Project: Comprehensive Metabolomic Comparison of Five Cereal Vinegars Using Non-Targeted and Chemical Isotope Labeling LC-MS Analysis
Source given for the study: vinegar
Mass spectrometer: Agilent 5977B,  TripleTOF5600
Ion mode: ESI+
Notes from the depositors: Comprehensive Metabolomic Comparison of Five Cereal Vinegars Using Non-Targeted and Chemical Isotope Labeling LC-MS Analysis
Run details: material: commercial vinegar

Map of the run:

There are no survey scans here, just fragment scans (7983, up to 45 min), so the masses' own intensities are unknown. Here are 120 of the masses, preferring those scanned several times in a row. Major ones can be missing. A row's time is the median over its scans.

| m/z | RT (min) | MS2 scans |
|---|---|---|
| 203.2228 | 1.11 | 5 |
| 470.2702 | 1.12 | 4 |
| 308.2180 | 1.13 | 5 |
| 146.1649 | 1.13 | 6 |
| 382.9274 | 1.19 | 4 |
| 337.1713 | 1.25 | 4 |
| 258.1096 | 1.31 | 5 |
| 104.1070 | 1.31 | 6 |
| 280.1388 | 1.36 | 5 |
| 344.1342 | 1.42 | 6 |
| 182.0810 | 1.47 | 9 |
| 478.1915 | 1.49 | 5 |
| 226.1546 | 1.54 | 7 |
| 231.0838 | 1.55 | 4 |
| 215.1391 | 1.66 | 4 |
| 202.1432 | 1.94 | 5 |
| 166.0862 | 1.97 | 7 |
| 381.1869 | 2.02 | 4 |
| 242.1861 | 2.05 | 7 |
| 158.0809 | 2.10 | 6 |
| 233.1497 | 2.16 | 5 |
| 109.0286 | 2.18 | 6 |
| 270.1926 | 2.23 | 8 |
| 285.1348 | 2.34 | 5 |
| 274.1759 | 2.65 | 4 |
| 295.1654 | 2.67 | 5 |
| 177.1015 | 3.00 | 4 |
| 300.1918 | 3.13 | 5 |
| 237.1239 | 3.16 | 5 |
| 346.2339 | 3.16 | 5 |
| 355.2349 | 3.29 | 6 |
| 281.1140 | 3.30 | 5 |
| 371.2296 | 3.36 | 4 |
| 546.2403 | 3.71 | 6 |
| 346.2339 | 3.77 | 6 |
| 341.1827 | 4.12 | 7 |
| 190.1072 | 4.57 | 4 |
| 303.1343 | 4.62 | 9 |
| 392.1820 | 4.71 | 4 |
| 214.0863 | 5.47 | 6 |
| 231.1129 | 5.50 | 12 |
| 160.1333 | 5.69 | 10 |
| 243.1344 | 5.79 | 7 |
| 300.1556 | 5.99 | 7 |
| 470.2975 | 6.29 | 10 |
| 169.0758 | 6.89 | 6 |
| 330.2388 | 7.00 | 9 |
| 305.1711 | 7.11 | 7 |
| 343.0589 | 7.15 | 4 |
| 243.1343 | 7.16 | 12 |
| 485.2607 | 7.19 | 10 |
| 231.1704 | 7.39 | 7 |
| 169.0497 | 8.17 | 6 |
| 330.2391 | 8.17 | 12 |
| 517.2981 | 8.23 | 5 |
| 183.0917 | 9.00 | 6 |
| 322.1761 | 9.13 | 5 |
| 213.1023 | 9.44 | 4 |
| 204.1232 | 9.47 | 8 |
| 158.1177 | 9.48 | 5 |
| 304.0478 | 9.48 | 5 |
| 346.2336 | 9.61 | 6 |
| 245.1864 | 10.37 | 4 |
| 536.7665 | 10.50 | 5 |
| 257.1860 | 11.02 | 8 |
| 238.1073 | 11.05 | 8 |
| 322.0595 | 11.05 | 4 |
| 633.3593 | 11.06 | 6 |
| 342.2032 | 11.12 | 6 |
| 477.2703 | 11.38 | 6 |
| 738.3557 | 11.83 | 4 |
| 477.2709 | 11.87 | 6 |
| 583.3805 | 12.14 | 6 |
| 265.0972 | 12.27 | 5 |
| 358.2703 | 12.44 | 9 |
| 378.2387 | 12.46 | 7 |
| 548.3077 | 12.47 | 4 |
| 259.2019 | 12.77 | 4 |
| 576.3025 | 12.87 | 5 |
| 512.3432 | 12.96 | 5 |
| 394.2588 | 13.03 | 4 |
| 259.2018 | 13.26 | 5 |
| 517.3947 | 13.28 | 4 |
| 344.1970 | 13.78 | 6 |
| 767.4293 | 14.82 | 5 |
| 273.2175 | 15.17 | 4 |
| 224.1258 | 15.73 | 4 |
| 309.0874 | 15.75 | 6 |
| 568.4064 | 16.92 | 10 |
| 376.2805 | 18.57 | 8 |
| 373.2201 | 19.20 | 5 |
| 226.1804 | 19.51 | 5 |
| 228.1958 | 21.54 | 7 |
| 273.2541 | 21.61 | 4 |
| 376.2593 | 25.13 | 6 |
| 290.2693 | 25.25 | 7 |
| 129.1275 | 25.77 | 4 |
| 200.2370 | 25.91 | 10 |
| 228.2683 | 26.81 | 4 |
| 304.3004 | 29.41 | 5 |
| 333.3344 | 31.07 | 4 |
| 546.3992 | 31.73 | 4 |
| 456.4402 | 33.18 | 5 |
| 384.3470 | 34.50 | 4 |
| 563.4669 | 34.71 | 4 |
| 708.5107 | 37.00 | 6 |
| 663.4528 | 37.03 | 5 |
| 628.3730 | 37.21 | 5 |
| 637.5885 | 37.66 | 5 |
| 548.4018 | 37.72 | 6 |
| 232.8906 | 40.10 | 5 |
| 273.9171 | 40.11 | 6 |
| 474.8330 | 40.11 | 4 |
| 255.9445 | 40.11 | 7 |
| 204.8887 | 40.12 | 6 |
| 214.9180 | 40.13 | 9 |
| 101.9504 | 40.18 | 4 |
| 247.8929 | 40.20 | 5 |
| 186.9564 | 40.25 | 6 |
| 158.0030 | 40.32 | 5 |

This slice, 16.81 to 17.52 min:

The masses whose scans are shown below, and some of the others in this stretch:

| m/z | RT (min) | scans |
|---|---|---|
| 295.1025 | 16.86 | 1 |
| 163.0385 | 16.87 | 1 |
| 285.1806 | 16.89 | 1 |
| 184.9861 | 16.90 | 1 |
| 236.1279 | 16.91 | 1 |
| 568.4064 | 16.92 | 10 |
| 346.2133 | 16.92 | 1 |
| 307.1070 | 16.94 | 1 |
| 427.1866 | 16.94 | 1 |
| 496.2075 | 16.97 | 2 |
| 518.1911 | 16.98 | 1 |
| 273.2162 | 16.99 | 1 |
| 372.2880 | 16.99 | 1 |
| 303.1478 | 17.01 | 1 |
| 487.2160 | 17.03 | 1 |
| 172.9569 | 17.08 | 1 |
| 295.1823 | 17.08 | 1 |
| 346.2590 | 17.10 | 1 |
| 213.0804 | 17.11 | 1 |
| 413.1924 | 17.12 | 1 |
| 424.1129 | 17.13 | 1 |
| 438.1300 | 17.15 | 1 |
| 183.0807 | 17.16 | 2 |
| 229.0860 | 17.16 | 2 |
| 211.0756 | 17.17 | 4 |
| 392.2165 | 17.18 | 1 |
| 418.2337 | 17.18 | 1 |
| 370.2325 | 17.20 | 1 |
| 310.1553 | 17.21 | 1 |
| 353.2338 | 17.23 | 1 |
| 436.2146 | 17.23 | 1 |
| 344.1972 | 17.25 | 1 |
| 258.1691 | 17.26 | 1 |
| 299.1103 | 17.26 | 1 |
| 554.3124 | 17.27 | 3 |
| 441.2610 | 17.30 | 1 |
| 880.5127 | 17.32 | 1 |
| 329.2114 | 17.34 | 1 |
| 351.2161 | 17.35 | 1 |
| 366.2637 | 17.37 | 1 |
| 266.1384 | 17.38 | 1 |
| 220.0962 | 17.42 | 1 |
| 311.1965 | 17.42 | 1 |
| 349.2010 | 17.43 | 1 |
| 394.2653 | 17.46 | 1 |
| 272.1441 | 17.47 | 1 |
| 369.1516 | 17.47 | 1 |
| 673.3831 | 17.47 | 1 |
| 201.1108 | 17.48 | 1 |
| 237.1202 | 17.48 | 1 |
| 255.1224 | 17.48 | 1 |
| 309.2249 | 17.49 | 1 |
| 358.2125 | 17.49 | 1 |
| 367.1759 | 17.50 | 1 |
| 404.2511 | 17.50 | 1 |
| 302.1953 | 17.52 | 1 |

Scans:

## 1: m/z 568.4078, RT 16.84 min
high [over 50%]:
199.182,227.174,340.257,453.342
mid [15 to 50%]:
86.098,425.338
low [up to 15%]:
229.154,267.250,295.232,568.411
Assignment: Ion C29H54N5O6+, likely [M+H]+ of C29H53N5O6; structure open. Estimated probability 0.99.
Candidates for C29H53N5O6 [M+H]+, with the chance of each: CCC(C)C(N)C(=O)NC(CC(C)C)C(=O)NC(C(=O)NC(C(=O)N1CCCC1C(=O)O)C(C)CC)C(C)CC (in silico) (7%); CCC(C)C(NC(=O)C(CC(C)C)NC(=O)C(N)CC(C)C)C(=O)NC(CC(C)C)C(=O)N1CCCC1C(=O)O (in silico) (3%); something else (90%)
Peak assignments: 568.411 C29H54N5O6+ (precursor); 453.342 C24H45N4O4+; 425.338 C24H45N2O4+; 340.257 C13H34N5O5+; 229.154 C11H21N2O3+; 199.182 C11H23N2O+

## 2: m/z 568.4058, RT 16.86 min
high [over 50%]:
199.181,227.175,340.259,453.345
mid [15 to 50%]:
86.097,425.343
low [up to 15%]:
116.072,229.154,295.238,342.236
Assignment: Ion C29H54N5O6+, likely [M+H]+ of C29H53N5O6; structure open. Estimated probability 0.99.
Candidates for C29H53N5O6 [M+H]+, with the chance of each: CCC(C)C(N)C(=O)NC(CC(C)C)C(=O)NC(C(=O)NC(C(=O)N1CCCC1C(=O)O)C(C)CC)C(C)CC (in silico) (7%); CCC(C)C(NC(=O)C(CC(C)C)NC(=O)C(N)CC(C)C)C(=O)NC(CC(C)C)C(=O)N1CCCC1C(=O)O (in silico) (3%); something else (90%)
Peak assignments: 453.345 C24H45N4O4+; 425.343 C27H43N3O+•; 340.259 C18H34N3O3+; 295.238 C17H31N2O2+; 227.175 C12H23N2O2+; 199.181 C11H23N2O+; 116.072 C5H10NO2+; 86.097 C5H12N+

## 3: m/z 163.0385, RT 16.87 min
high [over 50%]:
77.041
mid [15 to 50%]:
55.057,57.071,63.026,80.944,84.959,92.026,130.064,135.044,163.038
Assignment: Ion C9H7O3+, likely [M+H]+ of C9H6O3; structure open. Some main peaks are unassigned, so the spectrum may be mixed.

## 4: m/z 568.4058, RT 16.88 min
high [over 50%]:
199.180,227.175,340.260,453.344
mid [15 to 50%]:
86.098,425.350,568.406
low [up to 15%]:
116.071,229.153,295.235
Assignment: Ion C29H54N5O6+, likely [M+H]+ of C29H53N5O6; structure open. Estimated probability 0.99.
Candidates for C29H53N5O6 [M+H]+, with the chance of each: CCC(C)C(N)C(=O)NC(CC(C)C)C(=O)NC(C(=O)NC(C(=O)N1CCCC1C(=O)O)C(C)CC)C(C)CC (in silico) (7%); CCC(C)C(NC(=O)C(CC(C)C)NC(=O)C(N)CC(C)C)C(=O)NC(CC(C)C)C(=O)N1CCCC1C(=O)O (in silico) (3%); something else (90%)
Peak assignments: 568.406 C29H54N5O6+ (precursor); 453.344 C24H45N4O4+; 340.260 C18H34N3O3+; 295.235 C12H31N4O4+; 199.180 C11H23N2O+

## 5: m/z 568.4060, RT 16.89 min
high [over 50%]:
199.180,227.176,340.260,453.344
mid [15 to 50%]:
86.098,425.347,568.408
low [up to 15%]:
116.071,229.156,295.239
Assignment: Ion C29H54N5O6+, likely [M+H]+ of C29H53N5O6; structure open. Estimated probability 0.99.
Candidates for C29H53N5O6 [M+H]+, with the chance of each: CCC(C)C(N)C(=O)NC(CC(C)C)C(=O)NC(C(=O)NC(C(=O)N1CCCC1C(=O)O)C(C)CC)C(C)CC (in silico) (7%); CCC(C)C(NC(=O)C(CC(C)C)NC(=O)C(N)CC(C)C)C(=O)NC(CC(C)C)C(=O)N1CCCC1C(=O)O (in silico) (3%); something else (90%)
Peak assignments: 568.408 C29H54N5O6+ (precursor); 453.344 C24H45N4O4+; 425.347 C23H45N4O3+; 340.260 C18H34N3O3+; 295.239 C17H31N2O2+; 229.156 C11H21N2O3+; 227.176 C12H23N2O2+; 199.180 C11H23N2O+; 116.071 C5H10NO2+; 86.098 C5H12N+

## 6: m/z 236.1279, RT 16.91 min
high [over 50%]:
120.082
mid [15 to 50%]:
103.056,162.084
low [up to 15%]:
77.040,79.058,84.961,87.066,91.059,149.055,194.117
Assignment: Ion C13H18NO3+, likely [M+H]+ of C13H17NO3; structure open. This scan alone may not settle the call. Estimated probability 0.73.
Peak assignments: 194.117 C11H16NO2+ loss of C2H2O; 120.082 C8H10N+

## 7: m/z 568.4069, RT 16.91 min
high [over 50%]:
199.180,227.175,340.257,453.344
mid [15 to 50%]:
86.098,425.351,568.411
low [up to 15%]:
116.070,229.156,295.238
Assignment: Ion C29H54N5O6+, likely [M+H]+ of C29H53N5O6; structure open. Estimated probability 0.99.
Candidates for C29H53N5O6 [M+H]+, with the chance of each: CCC(C)C(N)C(=O)NC(CC(C)C)C(=O)NC(C(=O)NC(C(=O)N1CCCC1C(=O)O)C(C)CC)C(C)CC (in silico) (7%); CCC(C)C(NC(=O)C(CC(C)C)NC(=O)C(N)CC(C)C)C(=O)NC(CC(C)C)C(=O)N1CCCC1C(=O)O (in silico) (3%); something else (90%)
Peak assignments: 568.411 C29H54N5O6+ (precursor); 453.344 C24H45N4O4+; 340.257 C13H34N5O5+; 295.238 C17H31N2O2+; 229.156 C11H21N2O3+; 227.175 C12H23N2O2+; 199.180 C11H23N2O+; 116.070 C5H10NO2+

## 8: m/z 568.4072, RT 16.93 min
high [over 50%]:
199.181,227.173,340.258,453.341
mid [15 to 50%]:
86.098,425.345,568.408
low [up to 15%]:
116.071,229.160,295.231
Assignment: Ion C29H54N5O6+, likely [M+H]+ of C29H53N5O6; structure open. Estimated probability 0.99. Class: Polypeptides.
Candidates for C29H53N5O6 [M+H]+, with the chance of each: CCC(C)C(N)C(=O)NC(CC(C)C)C(=O)NC(C(=O)NC(C(=O)N1CCCC1C(=O)O)C(C)CC)C(C)CC (in silico) (7%); CCC(C)C(NC(=O)C(CC(C)C)NC(=O)C(N)CC(C)C)C(=O)NC(CC(C)C)C(=O)N1CCCC1C(=O)O (in silico) (3%); something else (90%)
Peak assignments: 568.408 C29H54N5O6+ (precursor); 229.160 C16H21O+; 199.181 C11H23N2O+; 116.071 C5H10NO2+; 86.098 C5H12N+

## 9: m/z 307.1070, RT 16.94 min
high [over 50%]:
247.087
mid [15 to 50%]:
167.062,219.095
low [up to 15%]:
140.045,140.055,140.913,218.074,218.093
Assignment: Ion C18H15N2O3+, likely [M+H]+ of C18H14N2O3; structure open. Estimated probability 0.79.
Peak assignments: 247.087 C16H11N2O+ loss of C2H4O2

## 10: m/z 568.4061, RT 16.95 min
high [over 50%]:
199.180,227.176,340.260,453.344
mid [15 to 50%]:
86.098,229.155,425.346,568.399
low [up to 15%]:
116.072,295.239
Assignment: Ion C29H54N5O6+, likely [M+H]+ of C29H53N5O6; structure open. Estimated probability 0.99.
Candidates for C29H53N5O6 [M+H]+, with the chance of each: CCC(C)C(N)C(=O)NC(CC(C)C)C(=O)NC(C(=O)NC(C(=O)N1CCCC1C(=O)O)C(C)CC)C(C)CC (in silico) (7%); CCC(C)C(NC(=O)C(CC(C)C)NC(=O)C(N)CC(C)C)C(=O)NC(CC(C)C)C(=O)N1CCCC1C(=O)O (in silico) (3%); something else (90%)
Peak assignments: 453.344 C24H45N4O4+; 340.260 C18H34N3O3+; 295.239 C17H31N2O2+; 229.155 C11H21N2O3+; 227.176 C12H23N2O2+; 116.072 C5H10NO2+

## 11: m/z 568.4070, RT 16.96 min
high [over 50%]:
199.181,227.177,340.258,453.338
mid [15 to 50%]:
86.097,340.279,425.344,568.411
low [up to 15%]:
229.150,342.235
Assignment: Ion C29H54N5O6+, likely [M+H]+ of C29H53N5O6; structure open. Estimated probability 0.99.
Candidates for C29H53N5O6 [M+H]+, with the chance of each: CCC(C)C(N)C(=O)NC(CC(C)C)C(=O)NC(C(=O)NC(C(=O)N1CCCC1C(=O)O)C(C)CC)C(C)CC (in silico) (7%); CCC(C)C(NC(=O)C(CC(C)C)NC(=O)C(N)CC(C)C)C(=O)NC(CC(C)C)C(=O)N1CCCC1C(=O)O (in silico) (3%); something else (90%)
Peak assignments: 568.411 C29H54N5O6+ (precursor); 453.338 C28H43N3O2+•; 342.235 C12H32N5O6+; 340.279 C24H36O+•; 227.177 C12H23N2O2+; 199.181 C11H23N2O+; 86.097 C5H12N+

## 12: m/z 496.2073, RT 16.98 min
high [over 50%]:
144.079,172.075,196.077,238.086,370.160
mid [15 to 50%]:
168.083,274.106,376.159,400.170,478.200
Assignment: Best ion formula, uncertain: C26H30N3O7+. Estimated probability 0.63.
Peak assignments: 478.200 C26H28N3O6+ loss of H2O; 370.160 C16H24N3O7+; 238.086 C15H12NO2+; 196.077 C13H10NO+; 172.075 C11H10NO+

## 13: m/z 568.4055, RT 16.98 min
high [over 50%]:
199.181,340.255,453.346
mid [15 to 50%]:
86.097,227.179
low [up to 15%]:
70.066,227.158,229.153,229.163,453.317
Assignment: Ion C29H54N5O6+, likely [M+H]+ of C29H53N5O6; structure open. Estimated probability 0.98.
Candidates for C29H53N5O6 [M+H]+, with the chance of each: CCC(C)C(N)C(=O)NC(CC(C)C)C(=O)NC(C(=O)NC(C(=O)N1CCCC1C(=O)O)C(C)CC)C(C)CC (in silico) (7%); CCC(C)C(NC(=O)C(CC(C)C)NC(=O)C(N)CC(C)C)C(=O)NC(CC(C)C)C(=O)N1CCCC1C(=O)O (in silico) (3%); something else (90%)
Peak assignments: 453.346 C24H45N4O4+; 340.255 C13H34N5O5+; 227.179 C17H23+; 199.181 C11H23N2O+; 86.097 C5H12N+; 70.066 C4H8N+

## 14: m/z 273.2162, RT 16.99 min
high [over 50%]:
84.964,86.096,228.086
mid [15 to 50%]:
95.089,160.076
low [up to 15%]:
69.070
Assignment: By mass alone: 86.096 C5H12N+, 69.070 C5H9+. Commonly read as 86.096 (leucine or isoleucine immonium), though other structures fit.

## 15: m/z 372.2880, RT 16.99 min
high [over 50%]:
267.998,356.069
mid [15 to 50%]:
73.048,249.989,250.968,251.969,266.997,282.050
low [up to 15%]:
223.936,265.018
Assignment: Best ion formula, uncertain: C19H38N3O4+. Some main peaks are unassigned, so the spectrum may be mixed.

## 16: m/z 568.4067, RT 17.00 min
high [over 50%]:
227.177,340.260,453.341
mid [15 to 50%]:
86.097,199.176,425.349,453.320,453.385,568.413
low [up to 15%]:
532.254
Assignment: Ion C29H54N5O6+, likely [M+H]+ of C29H53N5O6; structure open. Estimated probability 0.97. Class: Polypeptides.
Candidates for C29H53N5O6 [M+H]+, with the chance of each: CCC(C)C(N)C(=O)NC(CC(C)C)C(=O)NC(C(=O)NC(C(=O)N1CCCC1C(=O)O)C(C)CC)C(C)CC (in silico) (7%); CCC(C)C(NC(=O)C(CC(C)C)NC(=O)C(N)CC(C)C)C(=O)NC(CC(C)C)C(=O)N1CCCC1C(=O)O (in silico) (3%); something else (90%)
Peak assignments: 568.413 C29H54N5O6+ (precursor); 453.341 C24H45N4O4+; 453.320 C26H45O6+; 425.349 C23H45N4O3+; 340.260 C18H34N3O3+; 227.177 C12H23N2O2+; 86.097 C5H12N+

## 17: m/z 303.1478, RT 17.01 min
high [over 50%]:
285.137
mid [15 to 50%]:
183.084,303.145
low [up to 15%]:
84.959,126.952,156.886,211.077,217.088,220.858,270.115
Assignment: Best ion formula, uncertain: C20H19N2O+.

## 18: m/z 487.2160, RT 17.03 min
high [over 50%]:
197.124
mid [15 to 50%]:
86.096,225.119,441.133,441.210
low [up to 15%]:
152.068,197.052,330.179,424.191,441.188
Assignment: Losses from the precursor: CH2O2 to 441.210. By mass alone: 86.096 C5H12N+. Commonly read as 86.096 (leucine or isoleucine immonium), though other structures fit.

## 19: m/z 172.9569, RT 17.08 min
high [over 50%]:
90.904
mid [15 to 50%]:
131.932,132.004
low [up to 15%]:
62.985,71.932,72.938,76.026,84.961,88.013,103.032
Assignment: Reads as inorganic or metal-containing ion. Estimated probability 0.80.

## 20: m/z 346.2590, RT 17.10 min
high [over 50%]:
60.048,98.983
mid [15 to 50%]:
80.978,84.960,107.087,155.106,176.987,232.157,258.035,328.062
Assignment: By mass alone: 107.087 C8H11+.

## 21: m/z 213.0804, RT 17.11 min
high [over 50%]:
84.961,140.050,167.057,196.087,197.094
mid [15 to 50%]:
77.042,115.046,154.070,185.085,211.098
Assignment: Losses from the precursor: CO to 185.085.

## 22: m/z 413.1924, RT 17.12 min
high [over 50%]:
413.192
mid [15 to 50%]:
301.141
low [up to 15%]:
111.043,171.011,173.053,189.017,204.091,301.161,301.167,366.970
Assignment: Best ion formula, uncertain: C22H30NaO6+. Estimated probability 0.51.
Peak assignments: 413.192 C22H30NaO6+ (precursor); 301.167 C15H25O6+; 301.141 C16H22NaO4+; 189.017 C8H6NaO4+; 111.043 C6H7O2+

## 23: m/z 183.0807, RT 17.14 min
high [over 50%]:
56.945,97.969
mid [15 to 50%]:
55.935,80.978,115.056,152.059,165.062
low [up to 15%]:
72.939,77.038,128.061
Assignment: The ion is C13H11O+. Possibly formed in the source. Some main peaks are unassigned, so the spectrum may be mixed.

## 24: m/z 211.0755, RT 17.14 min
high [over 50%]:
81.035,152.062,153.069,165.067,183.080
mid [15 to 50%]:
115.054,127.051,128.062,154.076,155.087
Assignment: The ion is C14H11O2+. Estimated probability 1.00.
Peak assignments: 183.080 C13H11O+ loss of CO; 155.087 C12H11+ loss of C2O2; 152.062 C12H8+•; 128.062 C10H8+•; 115.054 C9H7+ loss of C5H4O2; 81.035 C5H5O+

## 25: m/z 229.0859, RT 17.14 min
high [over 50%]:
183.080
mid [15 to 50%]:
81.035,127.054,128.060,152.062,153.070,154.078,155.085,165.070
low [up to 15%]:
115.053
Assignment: Ion C14H13O3+, likely [M+H]+ of C14H12O3; structure open. Estimated probability 0.99.
Peak assignments: 183.080 C13H11O+ loss of CH2O2; 165.070 C13H9+ loss of CH2O2 + H2O; 155.085 C12H11+ loss of C2H2O3; 154.078 C12H10+•; 153.070 C12H9+ loss of C2H4O3; 152.062 C12H8+•; 127.054 C10H7+; 81.035 C5H5O+

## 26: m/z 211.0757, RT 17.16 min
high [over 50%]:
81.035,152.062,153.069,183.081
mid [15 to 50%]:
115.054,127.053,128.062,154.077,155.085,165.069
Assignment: Elutes with scan 25, and together they fit one molecule, C14H12O3, as [M+H]+ there and [M+H-H2O]+ here. So this ion is probably C14H11O2+.
Peak assignments: 183.081 C13H11O+ loss of CO; 165.069 C13H9+ loss of CH2O2; 155.085 C12H11+ loss of C2O2; 154.077 C12H10+•; 153.069 C12H9+ loss of C2H2O2; 152.062 C12H8+•; 128.062 C10H8+•; 127.053 C10H7+ loss of C4H4O2; 115.054 C9H7+ loss of C5H4O2; 81.035 C5H5O+

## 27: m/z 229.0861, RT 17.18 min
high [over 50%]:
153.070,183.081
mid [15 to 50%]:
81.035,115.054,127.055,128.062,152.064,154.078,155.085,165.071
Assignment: Ion C14H13O3+, likely [M+H]+ of C14H12O3; structure open. Estimated probability 0.99.
Peak assignments: 183.081 C13H11O+ loss of CH2O2; 165.071 C13H9+ loss of CH2O2 + H2O; 155.085 C12H11+ loss of C2H2O3; 154.078 C12H10+•; 153.070 C12H9+ loss of C2H4O3; 128.062 C10H8+•; 127.055 C10H7+; 115.054 C9H7+; 81.035 C5H5O+

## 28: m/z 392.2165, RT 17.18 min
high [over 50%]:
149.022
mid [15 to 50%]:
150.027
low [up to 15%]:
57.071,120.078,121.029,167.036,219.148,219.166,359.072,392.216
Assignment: Ion C23H31NNaO3+, likely [M+Na]+ of C23H31NO3; structure open. Estimated probability 0.73.
Candidates for C23H31NO3 [M+Na]+, with the chance of each: O=C(C=CC=CCCCCCCc1ccc2c(c1)OCO2)N1CCCCC1 (24%); something else (76%)
Peak assignments: 392.216 C23H31NNaO3+ (precursor); 149.022 C6H6NaO3+; 121.029 C7H5O2+; 120.078 C6H11NNa+; 57.071 C4H9+

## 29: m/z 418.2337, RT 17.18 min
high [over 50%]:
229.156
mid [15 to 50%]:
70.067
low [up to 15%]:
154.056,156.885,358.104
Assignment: Best ion formula, uncertain: C22H32N3O5+. Estimated probability 0.63.
Peak assignments: 229.156 C11H21N2O3+

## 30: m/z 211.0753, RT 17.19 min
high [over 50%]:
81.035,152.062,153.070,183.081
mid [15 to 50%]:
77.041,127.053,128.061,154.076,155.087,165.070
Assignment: Elutes with scan 25, and together they fit one molecule, C14H12O3, as [M+H]+ there and [M+H-H2O]+ here. So this ion is probably C14H11O2+.
Peak assignments: 183.081 C13H11O+ loss of CO; 165.070 C13H9+ loss of CH2O2; 155.087 C12H11+ loss of C2O2; 153.070 C12H9+ loss of C2H2O2; 152.062 C12H8+•; 128.061 C10H8+•; 81.035 C5H5O+

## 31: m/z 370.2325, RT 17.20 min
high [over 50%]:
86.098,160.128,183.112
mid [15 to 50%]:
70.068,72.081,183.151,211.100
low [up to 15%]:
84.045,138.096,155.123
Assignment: Appears at about the same time as scan 28, and the two masses fit one molecule, C23H31NO3, as [M+Na]+ there and [M+H]+ here. Going by this scan only: By mass alone: 86.098 C5H12N+, 84.045 C4H6NO+, 72.081 C4H10N+. Commonly read as 86.098 (leucine or isoleucine immonium), though other structures fit.

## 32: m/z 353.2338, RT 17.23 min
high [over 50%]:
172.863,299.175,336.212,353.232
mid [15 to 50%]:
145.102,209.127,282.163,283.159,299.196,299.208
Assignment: By mass alone: 145.102 C11H13+.

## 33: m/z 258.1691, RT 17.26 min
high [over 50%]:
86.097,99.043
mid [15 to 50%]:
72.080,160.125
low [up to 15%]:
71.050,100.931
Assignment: Ion C13H24NO4+, likely [M+H]+ of C13H23NO4; structure open. Estimated probability 0.93. Class: Carboxylic acids and derivatives.
Candidates for C13H23NO4 [M+H]+, with the chance of each: CCOC(=O)C(NC(=O)CCC(C)=O)C(C)CC (in silico) (14%); something else (86%)
Peak assignments: 160.125 C12H16+•; 86.097 C5H12N+; 72.080 C4H10N+; 71.050 C4H7O+

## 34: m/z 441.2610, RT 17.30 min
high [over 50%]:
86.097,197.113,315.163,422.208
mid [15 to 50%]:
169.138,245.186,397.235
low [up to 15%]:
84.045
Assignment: By mass alone: 86.097 C5H12N+, 84.045 C4H6NO+. Commonly read as 86.097 (leucine or isoleucine immonium), though other structures fit.

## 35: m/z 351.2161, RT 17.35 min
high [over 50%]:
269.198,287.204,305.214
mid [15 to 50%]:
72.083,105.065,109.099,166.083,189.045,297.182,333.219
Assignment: By mass alone: 105.065 C3H9N2O2+.

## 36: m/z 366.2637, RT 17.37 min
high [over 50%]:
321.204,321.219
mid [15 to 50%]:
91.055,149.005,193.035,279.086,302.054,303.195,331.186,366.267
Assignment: By mass alone: 91.055 C7H7+. Commonly read as 91.055 (benzyl or tropylium), though other structures fit.

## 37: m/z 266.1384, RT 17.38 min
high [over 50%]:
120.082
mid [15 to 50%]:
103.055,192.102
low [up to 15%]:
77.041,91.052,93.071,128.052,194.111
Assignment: Best ion formula, uncertain: C14H20NO4+. Estimated probability 0.89.
Peak assignments: 192.102 C11H14NO2+ loss of C3H6O2; 120.082 C8H10N+; 103.055 C8H7+

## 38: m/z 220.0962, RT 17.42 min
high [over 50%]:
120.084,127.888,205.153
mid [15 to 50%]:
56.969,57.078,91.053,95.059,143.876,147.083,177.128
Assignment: Best ion formula, uncertain: C12H14NO3+. Some main peaks are unassigned, so the spectrum may be mixed.

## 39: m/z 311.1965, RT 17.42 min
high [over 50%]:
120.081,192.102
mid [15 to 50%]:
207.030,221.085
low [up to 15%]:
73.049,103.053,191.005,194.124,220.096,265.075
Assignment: The ion is C16H27N2O4+. Estimated probability 0.98.
Candidates for C16H23NO4 [M+NH4]+, with the chance of each: CC(O)C(=O)NC(Cc1ccccc1)C(=O)OC(C)(C)C (23%); something else (77%)
Peak assignments: 192.102 C11H14NO2+; 120.081 C8H10N+; 103.053 C8H7+

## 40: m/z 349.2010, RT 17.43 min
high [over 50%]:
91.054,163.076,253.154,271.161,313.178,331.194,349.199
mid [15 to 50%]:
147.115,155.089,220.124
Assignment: Ion C20H29O5+, likely [M+H]+ of C20H28O5; structure open. Some main peaks are unassigned, so the spectrum may be mixed.

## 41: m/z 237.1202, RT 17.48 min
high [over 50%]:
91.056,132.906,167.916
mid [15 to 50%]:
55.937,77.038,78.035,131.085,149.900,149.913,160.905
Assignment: Unassigned.

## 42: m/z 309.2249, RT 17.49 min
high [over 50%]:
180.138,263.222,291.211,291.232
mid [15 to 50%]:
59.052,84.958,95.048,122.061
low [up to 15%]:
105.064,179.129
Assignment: Losses from the precursor: CH2O2 to 263.222.

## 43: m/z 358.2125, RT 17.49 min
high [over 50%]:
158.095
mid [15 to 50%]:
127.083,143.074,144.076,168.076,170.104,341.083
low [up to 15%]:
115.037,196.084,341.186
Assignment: Ion C20H28N3O3+, likely [M+H]+ of C20H27N3O3; structure open. Estimated probability 0.94.
Candidates for C20H27N3O3 [M+H]+, with the chance of each: CCOC(=O)C(NC(=O)C1Cc2c([nH]c3ccccc23)C(C)N1)C(C)C (in silico) (13%); something else (87%)
Peak assignments: 341.186 C20H25N2O3+ loss of NH3; 196.084 C9H12N2O3+•; 168.076 C7H10N3O2+; 144.076 C5H10N3O2+; 143.074 C10H9N+•

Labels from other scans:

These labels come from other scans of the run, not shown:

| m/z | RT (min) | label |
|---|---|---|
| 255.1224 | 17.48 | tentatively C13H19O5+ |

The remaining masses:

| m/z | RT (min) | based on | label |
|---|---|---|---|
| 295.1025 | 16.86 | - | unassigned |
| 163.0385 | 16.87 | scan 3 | probably C9H6O3 [M+H]+ (the spectrum may be mixed) |
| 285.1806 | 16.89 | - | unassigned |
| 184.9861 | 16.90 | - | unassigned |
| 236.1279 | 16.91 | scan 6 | probably C13H17NO3 [M+H]+ |
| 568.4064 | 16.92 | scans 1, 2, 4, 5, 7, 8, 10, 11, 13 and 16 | probably C29H53N5O6 [M+H]+ |
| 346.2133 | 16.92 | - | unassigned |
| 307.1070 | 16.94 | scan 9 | probably C18H14N2O3 [M+H]+ |
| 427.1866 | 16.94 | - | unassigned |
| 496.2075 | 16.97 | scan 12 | tentatively C26H30N3O7+ |
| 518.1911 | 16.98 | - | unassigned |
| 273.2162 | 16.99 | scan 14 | unassigned |
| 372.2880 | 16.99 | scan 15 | tentatively C19H38N3O4+ (the spectrum may be mixed) |
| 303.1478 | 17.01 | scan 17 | tentatively C20H19N2O+ |
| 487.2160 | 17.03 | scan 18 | unassigned |
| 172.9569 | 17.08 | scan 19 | probably an inorganic or metal-containing ion |
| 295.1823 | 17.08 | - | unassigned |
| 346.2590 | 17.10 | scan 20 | unassigned |
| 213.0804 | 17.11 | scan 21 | unassigned |
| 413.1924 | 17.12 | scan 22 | tentatively C22H30NaO6+ |
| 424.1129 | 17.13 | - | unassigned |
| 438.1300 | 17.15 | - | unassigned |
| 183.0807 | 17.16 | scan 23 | probably C13H11O+ (the spectrum may be mixed) |
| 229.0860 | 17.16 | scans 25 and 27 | probably C14H12O3 [M+H]+ |
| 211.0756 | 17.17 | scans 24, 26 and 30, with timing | probably [M+H-H2O]+ of the molecule that gives 229.0860 (C14H12O3) |
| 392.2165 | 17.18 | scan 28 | probably C23H31NO3 [M+Na]+ |
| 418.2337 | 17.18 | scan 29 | tentatively C22H32N3O5+ |
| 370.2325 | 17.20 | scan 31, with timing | probably [M+H]+ of the molecule that gives 392.2165 (C23H31NO3) |
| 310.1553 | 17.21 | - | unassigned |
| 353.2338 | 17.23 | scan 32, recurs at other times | unassigned (perhaps background, or a peak's tail) |
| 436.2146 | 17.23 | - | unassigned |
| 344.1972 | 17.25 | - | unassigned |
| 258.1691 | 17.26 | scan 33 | probably C13H23NO4 [M+H]+ |
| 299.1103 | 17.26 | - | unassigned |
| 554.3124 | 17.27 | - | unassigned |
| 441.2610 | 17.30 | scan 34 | unassigned |
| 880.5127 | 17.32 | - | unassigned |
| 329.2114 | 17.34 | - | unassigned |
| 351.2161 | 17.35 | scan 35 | unassigned |
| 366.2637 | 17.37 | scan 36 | unassigned |
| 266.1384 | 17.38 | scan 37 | tentatively C14H20NO4+ |
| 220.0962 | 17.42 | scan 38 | tentatively C12H14NO3+ (the spectrum may be mixed) |
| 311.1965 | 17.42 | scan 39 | C16H27N2O4+ |
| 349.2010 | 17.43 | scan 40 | probably C20H28O5 [M+H]+ (the spectrum may be mixed) |
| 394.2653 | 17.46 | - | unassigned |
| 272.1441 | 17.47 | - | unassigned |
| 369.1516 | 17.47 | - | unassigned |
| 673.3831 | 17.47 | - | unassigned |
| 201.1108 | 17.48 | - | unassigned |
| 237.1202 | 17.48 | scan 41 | unassigned |
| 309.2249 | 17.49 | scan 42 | unassigned |
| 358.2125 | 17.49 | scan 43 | probably C20H27N3O3 [M+H]+ |
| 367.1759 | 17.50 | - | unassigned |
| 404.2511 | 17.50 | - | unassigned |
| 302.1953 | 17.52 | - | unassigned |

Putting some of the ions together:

- At 17.16 min, 2 masses probably come from one molecule, C14H12O3: 229.0860 [M+H]+ and 211.0756 [M+H-H2O]+.
- At 17.18 min, 2 masses probably come from one molecule, C23H31NO3: 392.2165 [M+Na]+ and 370.2325 [M+H]+.